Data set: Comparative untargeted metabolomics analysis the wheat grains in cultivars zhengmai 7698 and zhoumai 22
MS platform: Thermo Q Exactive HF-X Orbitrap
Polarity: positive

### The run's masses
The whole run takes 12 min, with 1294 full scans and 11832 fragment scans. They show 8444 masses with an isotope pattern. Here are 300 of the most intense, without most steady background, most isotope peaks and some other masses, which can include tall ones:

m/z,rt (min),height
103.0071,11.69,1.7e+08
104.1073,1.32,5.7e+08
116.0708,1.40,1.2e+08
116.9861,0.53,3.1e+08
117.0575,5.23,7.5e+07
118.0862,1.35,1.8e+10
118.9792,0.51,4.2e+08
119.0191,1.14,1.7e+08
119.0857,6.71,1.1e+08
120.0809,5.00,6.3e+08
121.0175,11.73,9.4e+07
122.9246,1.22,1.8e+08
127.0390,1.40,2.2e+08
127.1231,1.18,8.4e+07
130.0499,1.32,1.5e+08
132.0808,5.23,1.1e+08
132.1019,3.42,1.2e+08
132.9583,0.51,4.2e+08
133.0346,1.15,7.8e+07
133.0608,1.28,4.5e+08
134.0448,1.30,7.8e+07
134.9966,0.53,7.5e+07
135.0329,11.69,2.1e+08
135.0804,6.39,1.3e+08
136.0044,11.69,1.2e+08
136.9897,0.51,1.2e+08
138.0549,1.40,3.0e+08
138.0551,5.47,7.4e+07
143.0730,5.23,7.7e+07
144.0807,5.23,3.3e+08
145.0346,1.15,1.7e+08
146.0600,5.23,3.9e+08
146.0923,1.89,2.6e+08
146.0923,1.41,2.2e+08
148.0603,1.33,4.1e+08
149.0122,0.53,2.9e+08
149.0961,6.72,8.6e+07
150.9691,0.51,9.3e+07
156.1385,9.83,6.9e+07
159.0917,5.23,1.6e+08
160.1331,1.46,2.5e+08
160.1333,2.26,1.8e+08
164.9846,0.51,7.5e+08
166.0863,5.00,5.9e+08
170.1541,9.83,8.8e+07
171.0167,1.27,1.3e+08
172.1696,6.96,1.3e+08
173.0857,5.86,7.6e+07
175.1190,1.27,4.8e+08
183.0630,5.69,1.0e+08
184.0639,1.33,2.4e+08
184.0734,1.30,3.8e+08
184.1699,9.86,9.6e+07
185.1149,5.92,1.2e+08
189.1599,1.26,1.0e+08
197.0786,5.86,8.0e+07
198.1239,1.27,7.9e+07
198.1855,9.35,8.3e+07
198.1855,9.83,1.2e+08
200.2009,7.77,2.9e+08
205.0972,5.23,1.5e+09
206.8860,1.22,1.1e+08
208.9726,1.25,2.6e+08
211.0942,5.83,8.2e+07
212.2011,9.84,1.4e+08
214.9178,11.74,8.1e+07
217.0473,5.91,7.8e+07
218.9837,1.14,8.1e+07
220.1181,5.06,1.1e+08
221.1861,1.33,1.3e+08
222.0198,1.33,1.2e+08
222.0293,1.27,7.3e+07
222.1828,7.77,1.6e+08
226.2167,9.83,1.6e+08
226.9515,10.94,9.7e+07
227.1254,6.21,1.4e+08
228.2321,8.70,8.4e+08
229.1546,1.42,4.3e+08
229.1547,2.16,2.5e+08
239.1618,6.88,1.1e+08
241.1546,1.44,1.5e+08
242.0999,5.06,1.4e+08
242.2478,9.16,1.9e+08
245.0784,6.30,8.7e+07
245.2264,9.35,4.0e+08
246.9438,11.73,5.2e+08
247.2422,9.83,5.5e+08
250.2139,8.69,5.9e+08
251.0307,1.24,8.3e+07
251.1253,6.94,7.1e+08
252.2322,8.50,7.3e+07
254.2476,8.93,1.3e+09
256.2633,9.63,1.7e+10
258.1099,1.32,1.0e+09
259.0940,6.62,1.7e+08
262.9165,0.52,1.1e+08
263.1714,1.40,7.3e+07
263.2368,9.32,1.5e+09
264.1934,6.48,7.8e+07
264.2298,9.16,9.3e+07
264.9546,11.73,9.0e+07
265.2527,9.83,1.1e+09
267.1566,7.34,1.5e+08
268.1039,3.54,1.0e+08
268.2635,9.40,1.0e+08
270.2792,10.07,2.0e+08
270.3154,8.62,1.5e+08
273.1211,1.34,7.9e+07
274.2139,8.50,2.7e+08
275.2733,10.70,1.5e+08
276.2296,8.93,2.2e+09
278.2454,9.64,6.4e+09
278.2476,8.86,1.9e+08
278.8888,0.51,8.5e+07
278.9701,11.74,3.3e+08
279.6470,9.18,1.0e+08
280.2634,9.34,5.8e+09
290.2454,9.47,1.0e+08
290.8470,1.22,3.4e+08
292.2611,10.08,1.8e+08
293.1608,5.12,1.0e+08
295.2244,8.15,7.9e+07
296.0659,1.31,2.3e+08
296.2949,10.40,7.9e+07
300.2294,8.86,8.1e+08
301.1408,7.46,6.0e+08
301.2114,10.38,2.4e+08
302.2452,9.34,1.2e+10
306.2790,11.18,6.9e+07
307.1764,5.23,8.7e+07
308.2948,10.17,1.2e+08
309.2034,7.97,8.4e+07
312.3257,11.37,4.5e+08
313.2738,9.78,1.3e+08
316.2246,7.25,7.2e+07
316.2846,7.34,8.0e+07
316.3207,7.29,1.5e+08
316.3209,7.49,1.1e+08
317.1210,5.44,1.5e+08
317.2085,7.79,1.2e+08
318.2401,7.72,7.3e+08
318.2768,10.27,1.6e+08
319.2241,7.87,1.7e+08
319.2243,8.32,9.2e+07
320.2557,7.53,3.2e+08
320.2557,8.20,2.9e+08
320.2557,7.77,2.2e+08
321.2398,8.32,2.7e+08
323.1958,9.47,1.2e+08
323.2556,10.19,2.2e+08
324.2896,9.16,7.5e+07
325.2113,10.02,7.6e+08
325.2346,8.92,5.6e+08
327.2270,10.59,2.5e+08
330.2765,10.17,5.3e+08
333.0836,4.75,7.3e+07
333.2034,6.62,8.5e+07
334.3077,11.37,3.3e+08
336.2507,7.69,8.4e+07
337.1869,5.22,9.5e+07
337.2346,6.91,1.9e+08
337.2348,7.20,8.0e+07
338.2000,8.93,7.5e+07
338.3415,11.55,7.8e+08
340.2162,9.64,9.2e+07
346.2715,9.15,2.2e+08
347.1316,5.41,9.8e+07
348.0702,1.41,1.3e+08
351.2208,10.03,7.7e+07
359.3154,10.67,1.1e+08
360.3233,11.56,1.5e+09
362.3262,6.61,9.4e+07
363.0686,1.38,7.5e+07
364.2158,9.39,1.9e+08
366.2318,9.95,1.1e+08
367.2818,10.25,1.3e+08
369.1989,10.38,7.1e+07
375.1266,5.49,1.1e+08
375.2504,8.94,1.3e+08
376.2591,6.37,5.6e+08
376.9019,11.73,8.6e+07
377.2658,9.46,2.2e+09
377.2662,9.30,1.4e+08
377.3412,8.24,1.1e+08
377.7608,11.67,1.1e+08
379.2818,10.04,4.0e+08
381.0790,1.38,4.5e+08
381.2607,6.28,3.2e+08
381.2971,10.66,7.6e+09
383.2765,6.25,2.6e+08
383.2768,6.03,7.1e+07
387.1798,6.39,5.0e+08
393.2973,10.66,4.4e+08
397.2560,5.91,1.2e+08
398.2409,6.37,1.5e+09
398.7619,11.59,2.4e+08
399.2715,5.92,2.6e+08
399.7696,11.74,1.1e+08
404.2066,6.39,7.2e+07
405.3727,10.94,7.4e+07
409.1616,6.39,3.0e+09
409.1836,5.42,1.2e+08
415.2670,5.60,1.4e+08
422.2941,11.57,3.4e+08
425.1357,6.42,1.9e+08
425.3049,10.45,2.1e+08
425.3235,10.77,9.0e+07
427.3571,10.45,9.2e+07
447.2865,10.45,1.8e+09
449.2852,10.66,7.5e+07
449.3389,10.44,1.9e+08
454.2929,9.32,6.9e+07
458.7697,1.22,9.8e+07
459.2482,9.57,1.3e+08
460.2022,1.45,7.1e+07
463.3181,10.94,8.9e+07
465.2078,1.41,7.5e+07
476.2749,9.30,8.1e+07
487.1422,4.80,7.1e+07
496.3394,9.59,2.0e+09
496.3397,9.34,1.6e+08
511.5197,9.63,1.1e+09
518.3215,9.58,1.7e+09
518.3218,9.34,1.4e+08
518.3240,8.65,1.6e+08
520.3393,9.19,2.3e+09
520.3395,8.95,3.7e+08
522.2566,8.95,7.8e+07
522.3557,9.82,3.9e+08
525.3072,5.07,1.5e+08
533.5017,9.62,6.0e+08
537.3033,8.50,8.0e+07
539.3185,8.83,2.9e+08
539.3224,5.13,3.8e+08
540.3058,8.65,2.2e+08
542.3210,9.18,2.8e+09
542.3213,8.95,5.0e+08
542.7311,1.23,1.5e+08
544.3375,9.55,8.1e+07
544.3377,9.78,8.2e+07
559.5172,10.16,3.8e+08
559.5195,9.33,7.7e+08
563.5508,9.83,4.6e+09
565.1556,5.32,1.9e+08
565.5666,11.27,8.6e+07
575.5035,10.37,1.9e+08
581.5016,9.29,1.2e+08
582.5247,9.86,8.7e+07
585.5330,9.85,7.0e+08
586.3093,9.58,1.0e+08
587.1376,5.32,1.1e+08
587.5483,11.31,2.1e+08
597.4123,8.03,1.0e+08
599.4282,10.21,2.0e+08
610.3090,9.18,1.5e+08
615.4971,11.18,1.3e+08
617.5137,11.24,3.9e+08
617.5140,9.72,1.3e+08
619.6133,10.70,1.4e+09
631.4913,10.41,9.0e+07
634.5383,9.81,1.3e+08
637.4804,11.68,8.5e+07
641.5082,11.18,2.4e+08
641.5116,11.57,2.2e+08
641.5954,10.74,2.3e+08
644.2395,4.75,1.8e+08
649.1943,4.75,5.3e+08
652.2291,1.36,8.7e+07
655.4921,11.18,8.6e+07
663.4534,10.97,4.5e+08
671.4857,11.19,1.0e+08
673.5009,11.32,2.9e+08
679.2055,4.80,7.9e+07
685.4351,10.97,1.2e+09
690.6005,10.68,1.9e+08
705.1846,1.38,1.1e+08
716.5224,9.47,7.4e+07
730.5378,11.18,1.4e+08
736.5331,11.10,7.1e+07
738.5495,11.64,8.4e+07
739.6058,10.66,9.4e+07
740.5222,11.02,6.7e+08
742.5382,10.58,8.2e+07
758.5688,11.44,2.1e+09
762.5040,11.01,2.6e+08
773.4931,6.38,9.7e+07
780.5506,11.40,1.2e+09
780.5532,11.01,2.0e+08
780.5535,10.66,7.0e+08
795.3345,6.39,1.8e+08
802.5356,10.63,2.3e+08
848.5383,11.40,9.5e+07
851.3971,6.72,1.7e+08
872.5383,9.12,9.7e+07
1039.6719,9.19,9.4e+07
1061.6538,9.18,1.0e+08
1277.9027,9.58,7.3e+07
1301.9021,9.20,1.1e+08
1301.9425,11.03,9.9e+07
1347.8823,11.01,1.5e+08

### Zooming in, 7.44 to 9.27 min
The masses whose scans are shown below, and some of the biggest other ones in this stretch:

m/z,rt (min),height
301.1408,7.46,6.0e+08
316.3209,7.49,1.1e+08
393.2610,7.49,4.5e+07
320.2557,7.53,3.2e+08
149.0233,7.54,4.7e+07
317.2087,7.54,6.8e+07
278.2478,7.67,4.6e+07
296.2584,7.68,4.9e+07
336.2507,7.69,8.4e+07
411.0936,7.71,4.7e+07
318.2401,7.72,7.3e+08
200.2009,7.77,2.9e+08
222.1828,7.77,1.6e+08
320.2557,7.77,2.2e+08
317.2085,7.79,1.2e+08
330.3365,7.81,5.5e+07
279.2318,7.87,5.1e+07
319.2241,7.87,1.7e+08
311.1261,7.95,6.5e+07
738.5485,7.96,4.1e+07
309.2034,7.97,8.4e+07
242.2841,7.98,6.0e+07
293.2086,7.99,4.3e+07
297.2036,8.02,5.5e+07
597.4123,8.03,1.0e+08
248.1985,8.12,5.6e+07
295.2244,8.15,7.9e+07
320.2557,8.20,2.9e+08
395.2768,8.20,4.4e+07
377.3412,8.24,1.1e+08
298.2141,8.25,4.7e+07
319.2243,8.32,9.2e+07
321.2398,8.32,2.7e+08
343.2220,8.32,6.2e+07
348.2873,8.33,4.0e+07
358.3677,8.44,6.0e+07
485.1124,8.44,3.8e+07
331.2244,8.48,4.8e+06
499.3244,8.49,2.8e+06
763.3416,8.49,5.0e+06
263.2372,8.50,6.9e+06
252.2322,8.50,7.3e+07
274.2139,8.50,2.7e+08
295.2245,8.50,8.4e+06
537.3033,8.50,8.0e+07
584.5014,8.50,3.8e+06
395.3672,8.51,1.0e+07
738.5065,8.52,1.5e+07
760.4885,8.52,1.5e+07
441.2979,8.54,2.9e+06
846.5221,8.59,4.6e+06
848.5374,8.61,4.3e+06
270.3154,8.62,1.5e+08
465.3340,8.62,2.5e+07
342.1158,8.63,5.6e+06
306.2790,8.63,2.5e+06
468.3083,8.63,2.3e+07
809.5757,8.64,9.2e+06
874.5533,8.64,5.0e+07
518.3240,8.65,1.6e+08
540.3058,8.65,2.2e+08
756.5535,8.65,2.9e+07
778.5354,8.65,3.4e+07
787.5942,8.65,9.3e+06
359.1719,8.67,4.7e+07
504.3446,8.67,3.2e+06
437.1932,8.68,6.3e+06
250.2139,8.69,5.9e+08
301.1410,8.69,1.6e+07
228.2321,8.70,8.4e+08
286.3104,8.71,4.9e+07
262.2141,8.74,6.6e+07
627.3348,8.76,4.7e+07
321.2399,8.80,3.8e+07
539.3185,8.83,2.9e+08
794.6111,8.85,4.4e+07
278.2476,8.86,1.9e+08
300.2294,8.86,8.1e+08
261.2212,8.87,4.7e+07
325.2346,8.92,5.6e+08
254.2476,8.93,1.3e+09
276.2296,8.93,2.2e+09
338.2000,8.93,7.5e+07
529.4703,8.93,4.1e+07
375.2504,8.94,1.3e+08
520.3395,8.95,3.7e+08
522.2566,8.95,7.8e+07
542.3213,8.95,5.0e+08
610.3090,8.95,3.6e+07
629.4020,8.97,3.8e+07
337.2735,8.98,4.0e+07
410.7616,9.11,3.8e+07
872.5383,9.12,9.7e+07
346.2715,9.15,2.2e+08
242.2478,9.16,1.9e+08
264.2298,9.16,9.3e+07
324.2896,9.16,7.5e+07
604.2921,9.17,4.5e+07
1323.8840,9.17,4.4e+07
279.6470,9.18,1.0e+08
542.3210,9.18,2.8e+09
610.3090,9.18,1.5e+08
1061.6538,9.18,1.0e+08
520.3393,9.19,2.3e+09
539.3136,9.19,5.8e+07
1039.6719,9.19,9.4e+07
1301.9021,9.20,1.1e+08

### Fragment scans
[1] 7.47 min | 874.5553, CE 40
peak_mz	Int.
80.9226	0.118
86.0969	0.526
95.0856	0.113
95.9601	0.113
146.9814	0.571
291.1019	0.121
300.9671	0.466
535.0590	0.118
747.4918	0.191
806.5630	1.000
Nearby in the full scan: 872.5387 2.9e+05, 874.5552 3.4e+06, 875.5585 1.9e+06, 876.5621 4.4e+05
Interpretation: Small ions: 95.0856 C7H11+, 86.0969 C5H12N+. Often a marker: 86.0969 (leucine or isoleucine immonium); isomers are possible.

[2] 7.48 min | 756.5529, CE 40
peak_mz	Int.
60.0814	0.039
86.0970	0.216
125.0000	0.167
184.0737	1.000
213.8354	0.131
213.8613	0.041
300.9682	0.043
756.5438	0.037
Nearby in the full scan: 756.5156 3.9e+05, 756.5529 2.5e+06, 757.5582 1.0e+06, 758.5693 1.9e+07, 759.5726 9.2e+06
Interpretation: phosphatidylcholine; PC 34:3; C42H78NO8P; [M+H]+.
Peak assignments:
- 184.0737 C5H15NO4P+
- 125.0000 C2H6O4P+
- 86.0970 C5H12N+

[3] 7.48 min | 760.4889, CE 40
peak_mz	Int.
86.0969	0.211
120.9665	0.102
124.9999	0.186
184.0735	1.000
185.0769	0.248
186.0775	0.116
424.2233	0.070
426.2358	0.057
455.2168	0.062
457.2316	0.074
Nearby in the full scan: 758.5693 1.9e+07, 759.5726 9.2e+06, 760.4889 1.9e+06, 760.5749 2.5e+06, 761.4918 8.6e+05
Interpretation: Tentative composition C41H72NNaO8P+. (p = 0.87) The spectrum may be mixed.
Peak assignments:
- 455.2168 C21H37NaO7P+
- 424.2233 C20H36NNaO5P+
- 86.0969 C5H12N+

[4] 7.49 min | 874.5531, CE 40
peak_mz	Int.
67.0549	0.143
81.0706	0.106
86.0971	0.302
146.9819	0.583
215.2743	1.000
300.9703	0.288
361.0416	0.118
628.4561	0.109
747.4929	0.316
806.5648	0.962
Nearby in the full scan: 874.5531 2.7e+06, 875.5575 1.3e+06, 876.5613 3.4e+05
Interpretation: Small ions: 86.0971 C5H12N+, 81.0706 C6H9+, 67.0549 C5H7+.

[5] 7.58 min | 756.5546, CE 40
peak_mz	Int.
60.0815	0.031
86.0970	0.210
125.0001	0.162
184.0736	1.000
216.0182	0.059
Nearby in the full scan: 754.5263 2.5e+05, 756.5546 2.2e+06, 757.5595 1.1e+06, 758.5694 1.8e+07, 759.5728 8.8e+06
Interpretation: phosphatidylcholine; PC 34:3; C42H78NO8P; [M+H]+.
Peak assignments:
- 184.0736 C5H15NO4P+
- 125.0001 C2H6O4P+
- 86.0970 C5H12N+

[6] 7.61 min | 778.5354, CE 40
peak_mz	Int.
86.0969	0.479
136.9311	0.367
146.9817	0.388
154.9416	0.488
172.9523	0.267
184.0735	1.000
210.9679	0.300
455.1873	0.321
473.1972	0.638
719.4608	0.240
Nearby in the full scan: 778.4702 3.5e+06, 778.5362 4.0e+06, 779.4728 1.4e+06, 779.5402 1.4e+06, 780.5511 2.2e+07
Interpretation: Elutes with scan 2, and together they fit one molecule, C42H78NO8P, as [M+H]+ there and [M+Na]+ here. That would make the ion C42H78NNaO8P+.
Peak assignments:
- 172.9523 C4NO5P+•
- 146.9817 C2H5NaO4P+
- 86.0969 C5H12N+

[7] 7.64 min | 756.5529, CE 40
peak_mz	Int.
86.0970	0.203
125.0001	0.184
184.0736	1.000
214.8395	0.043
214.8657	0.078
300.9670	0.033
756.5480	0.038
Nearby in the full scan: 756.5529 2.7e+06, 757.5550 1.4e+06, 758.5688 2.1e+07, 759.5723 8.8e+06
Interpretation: Lipid: PC 34:3 (C42H78NO8P, [M+H]+).
Peak assignments:
- 756.5480 C42H79NO8P+ precursor
- 184.0736 C5H15NO4P+
- 125.0001 C2H6O4P+
- 86.0970 C5H12N+

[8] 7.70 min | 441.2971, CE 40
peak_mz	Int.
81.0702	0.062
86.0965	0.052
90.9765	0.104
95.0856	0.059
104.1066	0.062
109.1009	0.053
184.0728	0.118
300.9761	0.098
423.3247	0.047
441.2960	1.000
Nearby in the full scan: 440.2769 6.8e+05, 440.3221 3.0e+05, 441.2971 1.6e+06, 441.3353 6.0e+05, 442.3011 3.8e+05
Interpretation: Small ions: 109.1009 C8H13+, 104.1066 C5H14NO+, 95.0856 C7H11+, 86.0965 C5H12N+, 81.0702 C6H9+. Often a marker: 104.1066 (choline); isomers are possible.

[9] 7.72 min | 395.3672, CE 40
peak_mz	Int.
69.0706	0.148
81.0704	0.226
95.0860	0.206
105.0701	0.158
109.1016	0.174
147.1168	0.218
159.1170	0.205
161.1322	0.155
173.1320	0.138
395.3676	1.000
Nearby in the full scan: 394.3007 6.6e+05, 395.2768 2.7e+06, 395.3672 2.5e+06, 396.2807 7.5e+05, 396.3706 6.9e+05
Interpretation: Small ions: 159.1170 C12H15+, 147.1168 C11H15+, 109.1016 C8H13+, 105.0701 C8H9+, 95.0860 C7H11+, 81.0704 C6H9+, 69.0706 C5H9+. The spectrum may be mixed.

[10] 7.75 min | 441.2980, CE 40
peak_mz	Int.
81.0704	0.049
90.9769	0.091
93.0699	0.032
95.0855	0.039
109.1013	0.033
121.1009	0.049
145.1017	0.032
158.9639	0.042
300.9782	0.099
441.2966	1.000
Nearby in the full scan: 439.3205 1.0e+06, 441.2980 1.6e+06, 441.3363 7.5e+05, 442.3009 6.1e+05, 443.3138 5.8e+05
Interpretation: Tentative composition C26H42NaO4+.

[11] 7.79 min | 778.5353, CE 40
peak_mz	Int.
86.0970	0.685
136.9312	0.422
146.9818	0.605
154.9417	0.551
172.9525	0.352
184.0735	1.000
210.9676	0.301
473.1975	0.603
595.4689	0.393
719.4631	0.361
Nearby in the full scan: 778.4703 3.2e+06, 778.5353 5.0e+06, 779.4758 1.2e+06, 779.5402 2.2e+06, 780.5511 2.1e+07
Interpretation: This mass peaks at the same time as that of scan 2, and together they fit one molecule, C42H78NO8P, as [M+H]+ there and [M+Na]+ here. So this ion is probably C42H78NNaO8P+.
Peak assignments:
- 719.4631 C39H69NaO8P+ (C3H9N lost)
- 146.9818 C2H5NaO4P+
- 86.0970 C5H12N+

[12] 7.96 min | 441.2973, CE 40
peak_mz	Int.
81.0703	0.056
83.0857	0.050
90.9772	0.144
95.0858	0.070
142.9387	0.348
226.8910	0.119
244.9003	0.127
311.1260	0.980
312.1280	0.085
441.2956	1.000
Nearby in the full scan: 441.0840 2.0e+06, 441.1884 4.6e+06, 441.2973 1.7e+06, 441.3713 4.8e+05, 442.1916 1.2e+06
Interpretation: Small ions: 95.0858 C7H11+, 83.0857 C6H11+, 81.0703 C6H9+. The spectrum may be mixed.

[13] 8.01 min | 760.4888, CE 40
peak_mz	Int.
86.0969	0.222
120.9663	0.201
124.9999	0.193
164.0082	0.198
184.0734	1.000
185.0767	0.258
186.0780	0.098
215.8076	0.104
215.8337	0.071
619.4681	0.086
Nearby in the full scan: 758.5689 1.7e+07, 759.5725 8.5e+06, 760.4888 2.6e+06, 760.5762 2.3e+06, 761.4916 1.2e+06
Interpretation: Tentative composition C41H72NNaO8P+. (p = 0.87). Class: Glycerophospholipids.
Peak assignments:
- 164.0082 C2H8NNaO4P+
- 86.0969 C5H12N+

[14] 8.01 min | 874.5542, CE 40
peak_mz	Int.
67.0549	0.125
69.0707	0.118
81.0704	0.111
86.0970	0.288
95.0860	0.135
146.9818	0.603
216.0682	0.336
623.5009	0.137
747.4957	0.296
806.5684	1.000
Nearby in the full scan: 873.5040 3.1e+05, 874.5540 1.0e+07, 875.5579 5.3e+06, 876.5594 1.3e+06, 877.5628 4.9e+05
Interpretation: Small ions: 95.0860 C7H11+, 86.0970 C5H12N+, 81.0704 C6H9+, 69.0707 C5H9+, 67.0549 C5H7+.

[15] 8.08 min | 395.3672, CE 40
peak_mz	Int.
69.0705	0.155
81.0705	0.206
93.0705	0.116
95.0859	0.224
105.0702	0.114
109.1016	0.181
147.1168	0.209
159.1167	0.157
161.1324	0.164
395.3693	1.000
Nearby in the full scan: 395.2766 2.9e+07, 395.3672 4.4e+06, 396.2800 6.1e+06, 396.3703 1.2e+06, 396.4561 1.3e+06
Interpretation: Likely formula C29H50O2 ([M+H-2H2O]+, ion C29H47+). (p = 0.81) Class: Steroids and steroid derivatives. The spectrum may be mixed.
Peak assignments:
- 395.3693 C29H47+ precursor
- 161.1324 C12H17+
- 159.1167 C12H15+
- 147.1168 C11H15+
- 109.1016 C8H13+
- 105.0702 C8H9+
- 95.0859 C7H11+
- 93.0705 C7H9+
- 81.0705 C6H9+
- 69.0705 C5H9+

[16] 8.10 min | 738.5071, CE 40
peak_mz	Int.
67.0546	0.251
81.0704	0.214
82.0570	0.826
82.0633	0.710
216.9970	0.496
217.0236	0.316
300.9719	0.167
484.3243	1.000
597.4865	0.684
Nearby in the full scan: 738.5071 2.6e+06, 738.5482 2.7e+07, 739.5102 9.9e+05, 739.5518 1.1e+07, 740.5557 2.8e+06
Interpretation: Ion formula C41H73NO8P+; adduct and structure open. The spectrum may be mixed.

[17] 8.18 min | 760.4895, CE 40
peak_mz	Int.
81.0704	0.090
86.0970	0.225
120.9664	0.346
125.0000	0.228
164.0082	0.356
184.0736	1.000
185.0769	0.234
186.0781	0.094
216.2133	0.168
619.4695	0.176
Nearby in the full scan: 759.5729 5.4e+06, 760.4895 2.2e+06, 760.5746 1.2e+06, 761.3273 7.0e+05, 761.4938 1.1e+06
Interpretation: Tentative composition C41H72NNaO8P+. (p = 0.87). Class: Glycerophospholipids.
Peak assignments:
- 164.0082 C2H8NNaO4P+
- 86.0970 C5H12N+
- 81.0704 C6H9+

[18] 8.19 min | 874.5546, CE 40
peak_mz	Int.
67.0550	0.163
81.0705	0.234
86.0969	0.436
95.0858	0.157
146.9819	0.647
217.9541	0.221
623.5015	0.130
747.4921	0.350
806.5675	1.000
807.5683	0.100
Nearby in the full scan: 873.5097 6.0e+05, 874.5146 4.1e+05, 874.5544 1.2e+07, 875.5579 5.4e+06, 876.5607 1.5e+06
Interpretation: Small ions: 95.0858 C7H11+, 86.0969 C5H12N+, 81.0705 C6H9+, 67.0550 C5H7+. Often a marker: 86.0969 (leucine or isoleucine immonium); isomers are possible.

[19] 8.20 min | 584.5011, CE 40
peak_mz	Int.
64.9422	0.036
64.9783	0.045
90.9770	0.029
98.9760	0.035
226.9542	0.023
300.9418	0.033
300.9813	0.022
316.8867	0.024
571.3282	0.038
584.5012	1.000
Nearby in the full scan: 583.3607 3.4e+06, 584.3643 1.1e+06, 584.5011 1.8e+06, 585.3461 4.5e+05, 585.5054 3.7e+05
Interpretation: Reads as inorganic or metal-containing ion. (p = 0.65)

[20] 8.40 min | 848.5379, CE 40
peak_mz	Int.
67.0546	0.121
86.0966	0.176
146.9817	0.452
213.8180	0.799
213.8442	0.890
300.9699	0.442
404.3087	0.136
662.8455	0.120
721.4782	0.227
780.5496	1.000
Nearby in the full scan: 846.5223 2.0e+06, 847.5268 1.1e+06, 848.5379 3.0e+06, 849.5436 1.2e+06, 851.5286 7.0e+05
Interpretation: Small ions: 86.0966 C5H12N+, 67.0546 C5H7+. Often a marker: 86.0966 (leucine or isoleucine immonium); isomers are possible.

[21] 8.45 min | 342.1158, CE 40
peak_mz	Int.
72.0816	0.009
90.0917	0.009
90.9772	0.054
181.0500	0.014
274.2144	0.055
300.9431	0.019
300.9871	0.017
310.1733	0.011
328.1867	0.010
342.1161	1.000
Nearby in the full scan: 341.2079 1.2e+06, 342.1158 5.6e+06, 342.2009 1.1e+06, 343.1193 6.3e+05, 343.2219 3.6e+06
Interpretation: Small ions: 90.0917 C4H12NO+, 72.0816 C4H10N+.

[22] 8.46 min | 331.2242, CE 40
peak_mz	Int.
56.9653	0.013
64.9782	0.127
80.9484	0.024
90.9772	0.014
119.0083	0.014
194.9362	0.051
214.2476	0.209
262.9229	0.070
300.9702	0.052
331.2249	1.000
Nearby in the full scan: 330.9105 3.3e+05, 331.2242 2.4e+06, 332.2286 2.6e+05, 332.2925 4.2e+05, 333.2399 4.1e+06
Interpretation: Ion formula C19H32NaO3+; adduct and structure open. This ion alone may not settle the call.

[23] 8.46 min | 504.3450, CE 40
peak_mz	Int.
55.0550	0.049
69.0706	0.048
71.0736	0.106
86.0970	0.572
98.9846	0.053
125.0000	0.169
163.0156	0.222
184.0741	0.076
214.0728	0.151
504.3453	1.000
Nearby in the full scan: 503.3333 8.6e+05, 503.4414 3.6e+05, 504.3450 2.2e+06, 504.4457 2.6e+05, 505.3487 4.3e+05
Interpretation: Tentative composition C26H51NO6P+. (p = 0.84). Class: Glycerophospholipids.
Peak assignments:
- 504.3453 C26H51NO6P+ precursor
- 184.0741 C5H15NO4P+
- 163.0156 C5H8O4P+
- 125.0000 C2H6O4P+
- 98.9846 H4O4P+
- 86.0970 C5H12N+
- 69.0706 C5H9+
- 55.0550 C4H7+

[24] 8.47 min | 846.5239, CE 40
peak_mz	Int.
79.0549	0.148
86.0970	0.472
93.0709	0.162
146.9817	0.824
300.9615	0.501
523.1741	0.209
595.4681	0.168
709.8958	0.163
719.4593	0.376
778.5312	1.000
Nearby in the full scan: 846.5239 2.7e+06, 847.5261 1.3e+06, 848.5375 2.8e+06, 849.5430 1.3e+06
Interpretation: Small ions: 86.0970 C5H12N+, 79.0549 C6H7+. Often a marker: 86.0970 (leucine or isoleucine immonium); isomers are possible.

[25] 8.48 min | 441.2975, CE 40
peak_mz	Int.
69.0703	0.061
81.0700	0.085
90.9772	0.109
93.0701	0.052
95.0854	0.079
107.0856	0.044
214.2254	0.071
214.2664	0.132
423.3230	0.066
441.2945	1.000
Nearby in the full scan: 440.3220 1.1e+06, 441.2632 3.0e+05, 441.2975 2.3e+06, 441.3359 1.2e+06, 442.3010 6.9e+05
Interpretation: Small ions: 107.0856 C8H11+, 95.0854 C7H11+, 93.0701 C7H9+, 81.0700 C6H9+, 69.0703 C5H9+.

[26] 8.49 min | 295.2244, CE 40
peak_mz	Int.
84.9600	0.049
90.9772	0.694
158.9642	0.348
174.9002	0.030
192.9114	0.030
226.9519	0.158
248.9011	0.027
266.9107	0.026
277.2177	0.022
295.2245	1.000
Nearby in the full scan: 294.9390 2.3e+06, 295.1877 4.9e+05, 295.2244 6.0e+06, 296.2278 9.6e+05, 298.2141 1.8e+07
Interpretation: Ion formula C16H32NaO3+; adduct and structure open. May be an in-source fragment. Much of the strong signal is not assigned to this ion.

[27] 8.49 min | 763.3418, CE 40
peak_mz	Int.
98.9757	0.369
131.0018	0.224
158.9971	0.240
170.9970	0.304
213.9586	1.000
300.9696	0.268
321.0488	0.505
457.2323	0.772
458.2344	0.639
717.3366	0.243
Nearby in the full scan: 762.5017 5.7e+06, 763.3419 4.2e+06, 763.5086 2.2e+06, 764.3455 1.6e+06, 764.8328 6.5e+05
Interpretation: Neutral losses: CH2O2 to 717.3366.

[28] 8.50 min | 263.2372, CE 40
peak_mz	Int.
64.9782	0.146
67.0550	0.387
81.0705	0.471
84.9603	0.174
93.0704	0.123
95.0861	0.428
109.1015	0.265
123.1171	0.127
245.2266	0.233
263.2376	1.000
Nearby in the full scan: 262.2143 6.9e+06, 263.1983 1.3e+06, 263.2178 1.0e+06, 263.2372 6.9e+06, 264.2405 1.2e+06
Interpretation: Ion formula C18H31O+; adduct and structure open. (p = 1.00). Class: Fatty Acyls.
Peak assignments:
- 263.2376 C18H31O+ precursor
- 245.2266 C18H29+ (H2O lost)
- 123.1171 C9H15+
- 109.1015 C8H13+
- 95.0861 C7H11+
- 93.0704 C7H9+
- 81.0705 C6H9+
- 67.0550 C5H7+

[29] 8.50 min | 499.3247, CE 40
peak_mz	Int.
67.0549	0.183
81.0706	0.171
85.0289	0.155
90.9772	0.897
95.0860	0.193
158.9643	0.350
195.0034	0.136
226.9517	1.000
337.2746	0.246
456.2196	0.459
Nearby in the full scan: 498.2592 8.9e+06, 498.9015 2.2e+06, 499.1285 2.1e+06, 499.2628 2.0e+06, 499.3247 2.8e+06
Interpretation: Small ions: 95.0860 C7H11+, 85.0289 C4H5O2+, 81.0706 C6H9+, 67.0549 C5H7+. The spectrum may be mixed.

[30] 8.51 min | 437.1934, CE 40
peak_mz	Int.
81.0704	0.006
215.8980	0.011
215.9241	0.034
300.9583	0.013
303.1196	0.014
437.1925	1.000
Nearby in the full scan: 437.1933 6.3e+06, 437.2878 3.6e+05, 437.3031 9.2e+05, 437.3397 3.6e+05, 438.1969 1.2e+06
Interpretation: Tentative composition C24H30NaO6+.

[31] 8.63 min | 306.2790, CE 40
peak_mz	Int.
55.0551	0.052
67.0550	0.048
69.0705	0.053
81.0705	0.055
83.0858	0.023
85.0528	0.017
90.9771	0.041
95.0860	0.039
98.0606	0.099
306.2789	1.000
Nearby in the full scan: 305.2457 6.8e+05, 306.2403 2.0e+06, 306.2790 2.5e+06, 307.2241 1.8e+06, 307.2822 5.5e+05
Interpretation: Likely formula C20H35NO ([M+H]+, ion C20H36NO+). (p = 0.72).
Peak assignments:
- 306.2789 C20H36NO+ precursor
- 98.0606 C5H8NO+
- 95.0860 C7H11+
- 83.0858 C6H11+
- 81.0705 C6H9+
- 69.0705 C5H9+
- 67.0550 C5H7+
- 55.0551 C4H7+

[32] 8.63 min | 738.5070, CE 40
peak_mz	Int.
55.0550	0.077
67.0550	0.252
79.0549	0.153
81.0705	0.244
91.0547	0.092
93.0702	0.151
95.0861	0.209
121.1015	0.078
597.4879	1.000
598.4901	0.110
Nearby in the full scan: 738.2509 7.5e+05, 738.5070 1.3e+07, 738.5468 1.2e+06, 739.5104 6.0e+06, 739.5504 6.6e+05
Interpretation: Lipid: PE 36:5 (C41H72NO8P, [M+H]+). Sum composition; the individual chains are not resolved.
Peak assignments:
- 121.1015 C9H13+
- 95.0861 C7H11+
- 93.0702 C7H9+
- 91.0547 C7H7+
- 81.0705 C6H9+
- 79.0549 C6H7+
- 67.0550 C5H7+
- 55.0550 C4H7+

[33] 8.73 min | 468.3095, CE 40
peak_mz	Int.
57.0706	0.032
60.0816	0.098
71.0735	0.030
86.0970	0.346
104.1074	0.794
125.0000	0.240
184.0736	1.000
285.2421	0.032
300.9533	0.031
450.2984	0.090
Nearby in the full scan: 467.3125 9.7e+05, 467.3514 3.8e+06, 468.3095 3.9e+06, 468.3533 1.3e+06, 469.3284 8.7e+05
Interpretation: Fragments are those of a lysophosphatidylcholine. Mass fits LPC 14:0, C22H46NO7P, as [M+H]+. The spectrum gives chain length, not branching or attachment site.
Peak assignments:
- 450.2984 C22H45NO6P+ (H2O lost)
- 184.0736 C5H15NO4P+
- 125.0000 C2H6O4P+
- 104.1074 C5H14NO+
- 86.0970 C5H12N+
- 60.0816 C3H10N+

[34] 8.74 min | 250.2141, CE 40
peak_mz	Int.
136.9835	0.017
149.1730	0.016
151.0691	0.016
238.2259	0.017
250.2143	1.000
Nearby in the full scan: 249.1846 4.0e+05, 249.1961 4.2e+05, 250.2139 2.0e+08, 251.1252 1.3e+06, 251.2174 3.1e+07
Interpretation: Ion formula C14H29NNaO+; adduct and structure open. This ion alone may not settle the call.

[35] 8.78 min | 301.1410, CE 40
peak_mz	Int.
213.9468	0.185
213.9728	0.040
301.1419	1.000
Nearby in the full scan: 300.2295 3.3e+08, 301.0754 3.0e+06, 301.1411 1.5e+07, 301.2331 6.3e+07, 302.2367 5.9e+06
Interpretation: Ion formula C16H22NaO4+; adduct and structure open. A better scan would help confirm this. The spectrum may be mixed.

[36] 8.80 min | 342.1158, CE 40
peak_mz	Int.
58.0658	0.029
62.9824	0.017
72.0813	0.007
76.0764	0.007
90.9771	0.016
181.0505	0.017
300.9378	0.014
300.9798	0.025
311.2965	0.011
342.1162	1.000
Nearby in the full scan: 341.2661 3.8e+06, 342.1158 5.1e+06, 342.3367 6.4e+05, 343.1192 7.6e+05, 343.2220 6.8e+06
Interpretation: Small ions: 76.0764 C3H10NO+, 72.0813 C4H10N+, 58.0658 C3H8N+.

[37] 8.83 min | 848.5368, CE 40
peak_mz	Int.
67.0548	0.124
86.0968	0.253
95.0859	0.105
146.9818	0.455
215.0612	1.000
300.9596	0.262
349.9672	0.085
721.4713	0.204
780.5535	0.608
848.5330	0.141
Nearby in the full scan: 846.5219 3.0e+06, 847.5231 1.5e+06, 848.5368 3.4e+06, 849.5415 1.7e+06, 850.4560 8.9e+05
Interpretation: Small ions: 95.0859 C7H11+, 86.0968 C5H12N+, 67.0548 C5H7+. Often a marker: 86.0968 (leucine or isoleucine immonium); isomers are possible.

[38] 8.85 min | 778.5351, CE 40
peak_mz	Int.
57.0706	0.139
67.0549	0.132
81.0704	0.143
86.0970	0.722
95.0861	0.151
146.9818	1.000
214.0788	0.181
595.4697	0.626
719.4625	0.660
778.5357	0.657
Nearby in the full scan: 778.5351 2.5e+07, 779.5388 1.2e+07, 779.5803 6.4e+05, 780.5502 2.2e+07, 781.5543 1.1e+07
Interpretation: This mass peaks at the same time as that of scan 2, and together they fit one molecule, C42H78NO8P, as [M+H]+ there and [M+Na]+ here. So this ion is probably C42H78NNaO8P+.
Peak assignments:
- 778.5357 C42H78NNaO8P+ precursor
- 719.4625 C39H69NaO8P+ (C3H9N lost)
- 146.9818 C2H5NaO4P+
- 95.0861 C7H11+
- 86.0970 C5H12N+
- 81.0704 C6H9+
- 67.0549 C5H7+
- 57.0706 C4H9+

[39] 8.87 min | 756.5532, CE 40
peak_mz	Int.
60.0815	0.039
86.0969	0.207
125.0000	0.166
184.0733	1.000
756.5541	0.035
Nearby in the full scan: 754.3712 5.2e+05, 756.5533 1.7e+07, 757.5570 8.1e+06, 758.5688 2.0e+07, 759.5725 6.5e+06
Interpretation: Level 3: PC 34:3 | C42H78NO8P | [M+H]+.
Peak assignments:
- 756.5541 C42H79NO8P+ precursor
- 184.0733 C5H15NO4P+
- 125.0000 C2H6O4P+
- 86.0969 C5H12N+

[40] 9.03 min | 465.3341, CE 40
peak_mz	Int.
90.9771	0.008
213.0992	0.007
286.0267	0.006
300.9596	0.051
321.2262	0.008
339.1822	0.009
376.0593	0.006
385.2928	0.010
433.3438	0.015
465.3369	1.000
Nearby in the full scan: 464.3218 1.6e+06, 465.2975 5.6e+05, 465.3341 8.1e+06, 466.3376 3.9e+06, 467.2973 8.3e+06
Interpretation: Ion formula C29H46NaO3+; adduct and structure open. This ion alone may not settle the call.

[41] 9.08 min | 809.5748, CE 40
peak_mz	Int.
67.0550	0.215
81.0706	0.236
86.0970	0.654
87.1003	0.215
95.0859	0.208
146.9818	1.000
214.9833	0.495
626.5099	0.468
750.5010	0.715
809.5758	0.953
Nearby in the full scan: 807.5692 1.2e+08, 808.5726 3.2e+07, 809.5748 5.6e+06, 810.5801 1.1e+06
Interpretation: Tentative composition C43H83N2NaO8P+. This ion alone may not settle the call. (p = 0.50).
Peak assignments:
- 809.5758 C43H83N2NaO8P+ precursor
- 146.9818 C2H5NaO4P+
- 95.0859 C7H11+
- 86.0970 C5H12N+
- 81.0706 C6H9+
- 67.0550 C5H7+

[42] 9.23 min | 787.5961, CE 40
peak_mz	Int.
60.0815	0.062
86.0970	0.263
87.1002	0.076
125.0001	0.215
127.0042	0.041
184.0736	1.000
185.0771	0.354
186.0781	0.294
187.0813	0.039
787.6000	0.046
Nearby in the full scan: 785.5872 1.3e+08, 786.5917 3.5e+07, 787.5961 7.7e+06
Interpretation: Small ions: 86.0970 C5H12N+, 60.0815 C3H10N+.

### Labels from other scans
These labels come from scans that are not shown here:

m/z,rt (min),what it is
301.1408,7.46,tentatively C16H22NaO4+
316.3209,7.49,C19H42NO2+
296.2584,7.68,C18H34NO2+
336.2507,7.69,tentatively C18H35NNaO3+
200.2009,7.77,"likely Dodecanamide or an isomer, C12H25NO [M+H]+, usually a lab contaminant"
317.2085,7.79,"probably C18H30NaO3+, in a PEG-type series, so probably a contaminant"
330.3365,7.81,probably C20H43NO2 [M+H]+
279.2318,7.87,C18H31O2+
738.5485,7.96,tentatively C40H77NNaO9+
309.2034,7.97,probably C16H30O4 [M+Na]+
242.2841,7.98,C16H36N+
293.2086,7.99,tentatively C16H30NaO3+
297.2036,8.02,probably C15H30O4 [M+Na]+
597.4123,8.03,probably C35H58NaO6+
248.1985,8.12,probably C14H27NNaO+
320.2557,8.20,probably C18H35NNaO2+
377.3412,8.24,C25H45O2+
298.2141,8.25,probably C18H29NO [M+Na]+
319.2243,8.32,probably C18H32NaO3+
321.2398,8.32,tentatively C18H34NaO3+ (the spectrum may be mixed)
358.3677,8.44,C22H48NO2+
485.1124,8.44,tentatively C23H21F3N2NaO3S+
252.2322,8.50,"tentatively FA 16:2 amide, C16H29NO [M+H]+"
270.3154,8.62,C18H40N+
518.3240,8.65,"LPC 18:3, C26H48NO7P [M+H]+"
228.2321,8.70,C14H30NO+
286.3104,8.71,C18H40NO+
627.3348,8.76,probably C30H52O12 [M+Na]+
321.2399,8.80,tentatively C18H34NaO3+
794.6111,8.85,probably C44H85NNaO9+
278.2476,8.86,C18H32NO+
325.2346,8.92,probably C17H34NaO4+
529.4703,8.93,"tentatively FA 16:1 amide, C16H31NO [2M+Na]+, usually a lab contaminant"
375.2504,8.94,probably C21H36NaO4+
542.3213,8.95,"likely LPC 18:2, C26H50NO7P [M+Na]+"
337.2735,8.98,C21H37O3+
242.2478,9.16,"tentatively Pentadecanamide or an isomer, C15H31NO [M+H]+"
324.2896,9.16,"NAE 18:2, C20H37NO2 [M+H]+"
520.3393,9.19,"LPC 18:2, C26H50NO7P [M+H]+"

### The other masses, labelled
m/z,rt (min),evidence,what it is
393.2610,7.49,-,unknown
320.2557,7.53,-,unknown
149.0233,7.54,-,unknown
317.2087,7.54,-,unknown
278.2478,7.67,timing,probably [M+H-H2O]+ of the molecule that gives 296.2584 (C18H33NO2)
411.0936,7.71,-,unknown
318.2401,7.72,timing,probably [M+Na]+ of the molecule that gives 296.2584 (C18H33NO2)
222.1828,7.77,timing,"probably [M+Na]+ of the molecule that gives 200.2009 (likely Dodecanamide or an isomer), usually a lab contaminant"
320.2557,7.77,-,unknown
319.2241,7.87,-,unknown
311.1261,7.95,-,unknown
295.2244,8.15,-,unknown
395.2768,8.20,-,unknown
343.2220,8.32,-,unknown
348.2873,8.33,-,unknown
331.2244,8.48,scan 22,probably C19H32NaO3+
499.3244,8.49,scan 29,unknown
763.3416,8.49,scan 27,unknown
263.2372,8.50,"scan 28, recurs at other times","C18H31O+ (perhaps background, or a peak's tail)"
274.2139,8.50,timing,probably [M+Na]+ of the molecule that gives 252.2322 (tentatively FA 16:2 amide)
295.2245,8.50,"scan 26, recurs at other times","probably C16H32NaO3+ (the spectrum may be mixed) (perhaps background, or a peak's tail)"
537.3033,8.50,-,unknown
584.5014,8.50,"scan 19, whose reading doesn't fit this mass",unknown
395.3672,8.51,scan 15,probably C29H50O2 [M+H-2H2O]+ (the spectrum may be mixed)
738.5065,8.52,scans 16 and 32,"PE 36:5, C41H72NO8P [M+H]+"
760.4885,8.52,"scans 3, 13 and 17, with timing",probably [M+Na]+ of the molecule that gives 738.5065 (PE 36:5)
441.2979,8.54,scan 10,tentatively C26H42NaO4+
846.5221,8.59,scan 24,unknown
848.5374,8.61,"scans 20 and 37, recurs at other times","unknown (perhaps background, or a peak's tail)"
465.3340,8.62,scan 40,probably C29H46NaO3+
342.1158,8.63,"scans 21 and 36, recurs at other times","unknown (perhaps background, or a peak's tail)"
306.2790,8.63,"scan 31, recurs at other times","probably C20H35NO [M+H]+ (perhaps background, or a peak's tail)"
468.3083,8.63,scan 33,"LPC 14:0, C22H46NO7P [M+H]+"
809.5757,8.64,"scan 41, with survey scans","probably an isotope peak of 806.5656, and not the ion that its scan alone suggests"
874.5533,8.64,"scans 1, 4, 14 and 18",unknown
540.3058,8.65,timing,probably [M+Na]+ of the molecule that gives 518.3240 (LPC 18:3)
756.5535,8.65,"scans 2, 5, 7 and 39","PC 34:3, C42H78NO8P [M+H]+"
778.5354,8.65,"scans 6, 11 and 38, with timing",probably [M+Na]+ of the molecule that gives 756.5535 (PC 34:3)
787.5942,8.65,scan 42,unknown
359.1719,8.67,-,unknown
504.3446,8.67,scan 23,tentatively C26H51NO6P+
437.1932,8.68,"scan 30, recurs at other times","tentatively C24H30NaO6+ (perhaps background, or a peak's tail)"
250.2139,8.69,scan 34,probably C14H29NNaO+
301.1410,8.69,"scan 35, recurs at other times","probably C16H22NaO4+ (the spectrum may be mixed) (perhaps background, or a peak's tail)"
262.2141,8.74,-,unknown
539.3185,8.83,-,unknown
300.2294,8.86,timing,probably [M+Na]+ of the molecule that gives 278.2476 (C18H31NO)
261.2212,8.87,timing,probably [M+H-NH3]+ of the molecule that gives 278.2476 (C18H31NO)
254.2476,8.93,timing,"probably [M+H]+ of the molecule that gives 529.4703 (tentatively FA 16:1 amide), usually a lab contaminant"
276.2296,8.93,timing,"probably [M+Na]+ of the molecule that gives 529.4703 (tentatively FA 16:1 amide), usually a lab contaminant"
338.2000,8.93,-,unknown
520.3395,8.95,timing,probably [M+H]+ of the molecule that gives 542.3213 (likely LPC 18:2)
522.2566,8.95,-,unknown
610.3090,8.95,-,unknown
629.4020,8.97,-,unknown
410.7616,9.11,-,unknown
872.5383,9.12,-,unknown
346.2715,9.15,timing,probably [M+Na]+ of the molecule that gives 324.2896 (NAE 18:2)
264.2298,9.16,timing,probably [M+Na]+ of the molecule that gives 242.2478 (tentatively Pentadecanamide or an isomer)
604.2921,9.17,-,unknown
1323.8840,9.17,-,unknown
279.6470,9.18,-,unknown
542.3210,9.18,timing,probably [M+Na]+ of the molecule that gives 520.3393 (LPC 18:2)
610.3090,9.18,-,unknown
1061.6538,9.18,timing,probably [2M+Na]+ of the molecule that gives 520.3393 (LPC 18:2)
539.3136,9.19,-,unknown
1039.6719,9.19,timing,probably [2M+H]+ of the molecule that gives 520.3393 (LPC 18:2)
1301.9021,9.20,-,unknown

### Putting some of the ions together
- At 7.68 min, 3 masses probably come from one molecule, C18H33NO2: 296.2584 [M+H]+, 318.2401 [M+Na]+ and 278.2478 [M+H-H2O]+.
- At 7.77 min, 2 masses probably come from one molecule, likely Dodecanamide or an isomer (C12H25NO), usually a lab contaminant: 200.2009 [M+H]+ and 222.1828 [M+Na]+.
- At 8.50 min, 2 masses probably come from one molecule, tentatively FA 16:2 amide (C16H29NO): 252.2322 [M+H]+ and 274.2139 [M+Na]+.
- At 8.52 min, 2 masses probably come from one molecule, PE 36:5 (C41H72NO8P): 738.5065 [M+H]+ and 760.4885 [M+Na]+.
- At 8.65 min, 2 masses probably come from one molecule, PC 34:3 (C42H78NO8P): 756.5535 [M+H]+ and 778.5354 [M+Na]+.
- At 8.65 min, 2 masses probably come from one molecule, LPC 18:3 (C26H48NO7P): 518.3240 [M+H]+ and 540.3058 [M+Na]+.
- At 8.86 min, 3 masses probably come from one molecule, C18H31NO: 278.2476 [M+H]+, 300.2294 [M+Na]+ and 261.2212 [M+H-NH3]+.
- At 8.93 min, 3 masses probably come from one molecule, tentatively FA 16:1 amide (C16H31NO), usually a lab contaminant: 529.4703 [2M+Na]+, 254.2476 [M+H]+ and 276.2296 [M+Na]+.
- At 8.95 min, 2 masses probably come from one molecule, likely LPC 18:2 (C26H50NO7P): 542.3213 [M+Na]+ and 520.3395 [M+H]+.
- At 9.16 min, 2 masses probably come from one molecule, NAE 18:2 (C20H37NO2): 324.2896 [M+H]+ and 346.2715 [M+Na]+.
- At 9.16 min, 2 masses probably come from one molecule, tentatively Pentadecanamide or an isomer (C15H31NO): 242.2478 [M+H]+ and 264.2298 [M+Na]+.
- At 9.19 min, 4 masses probably come from one molecule, LPC 18:2 (C26H50NO7P): 520.3393 [M+H]+, 542.3210 [M+Na]+, 1039.6719 [2M+H]+ and 1061.6538 [2M+Na]+.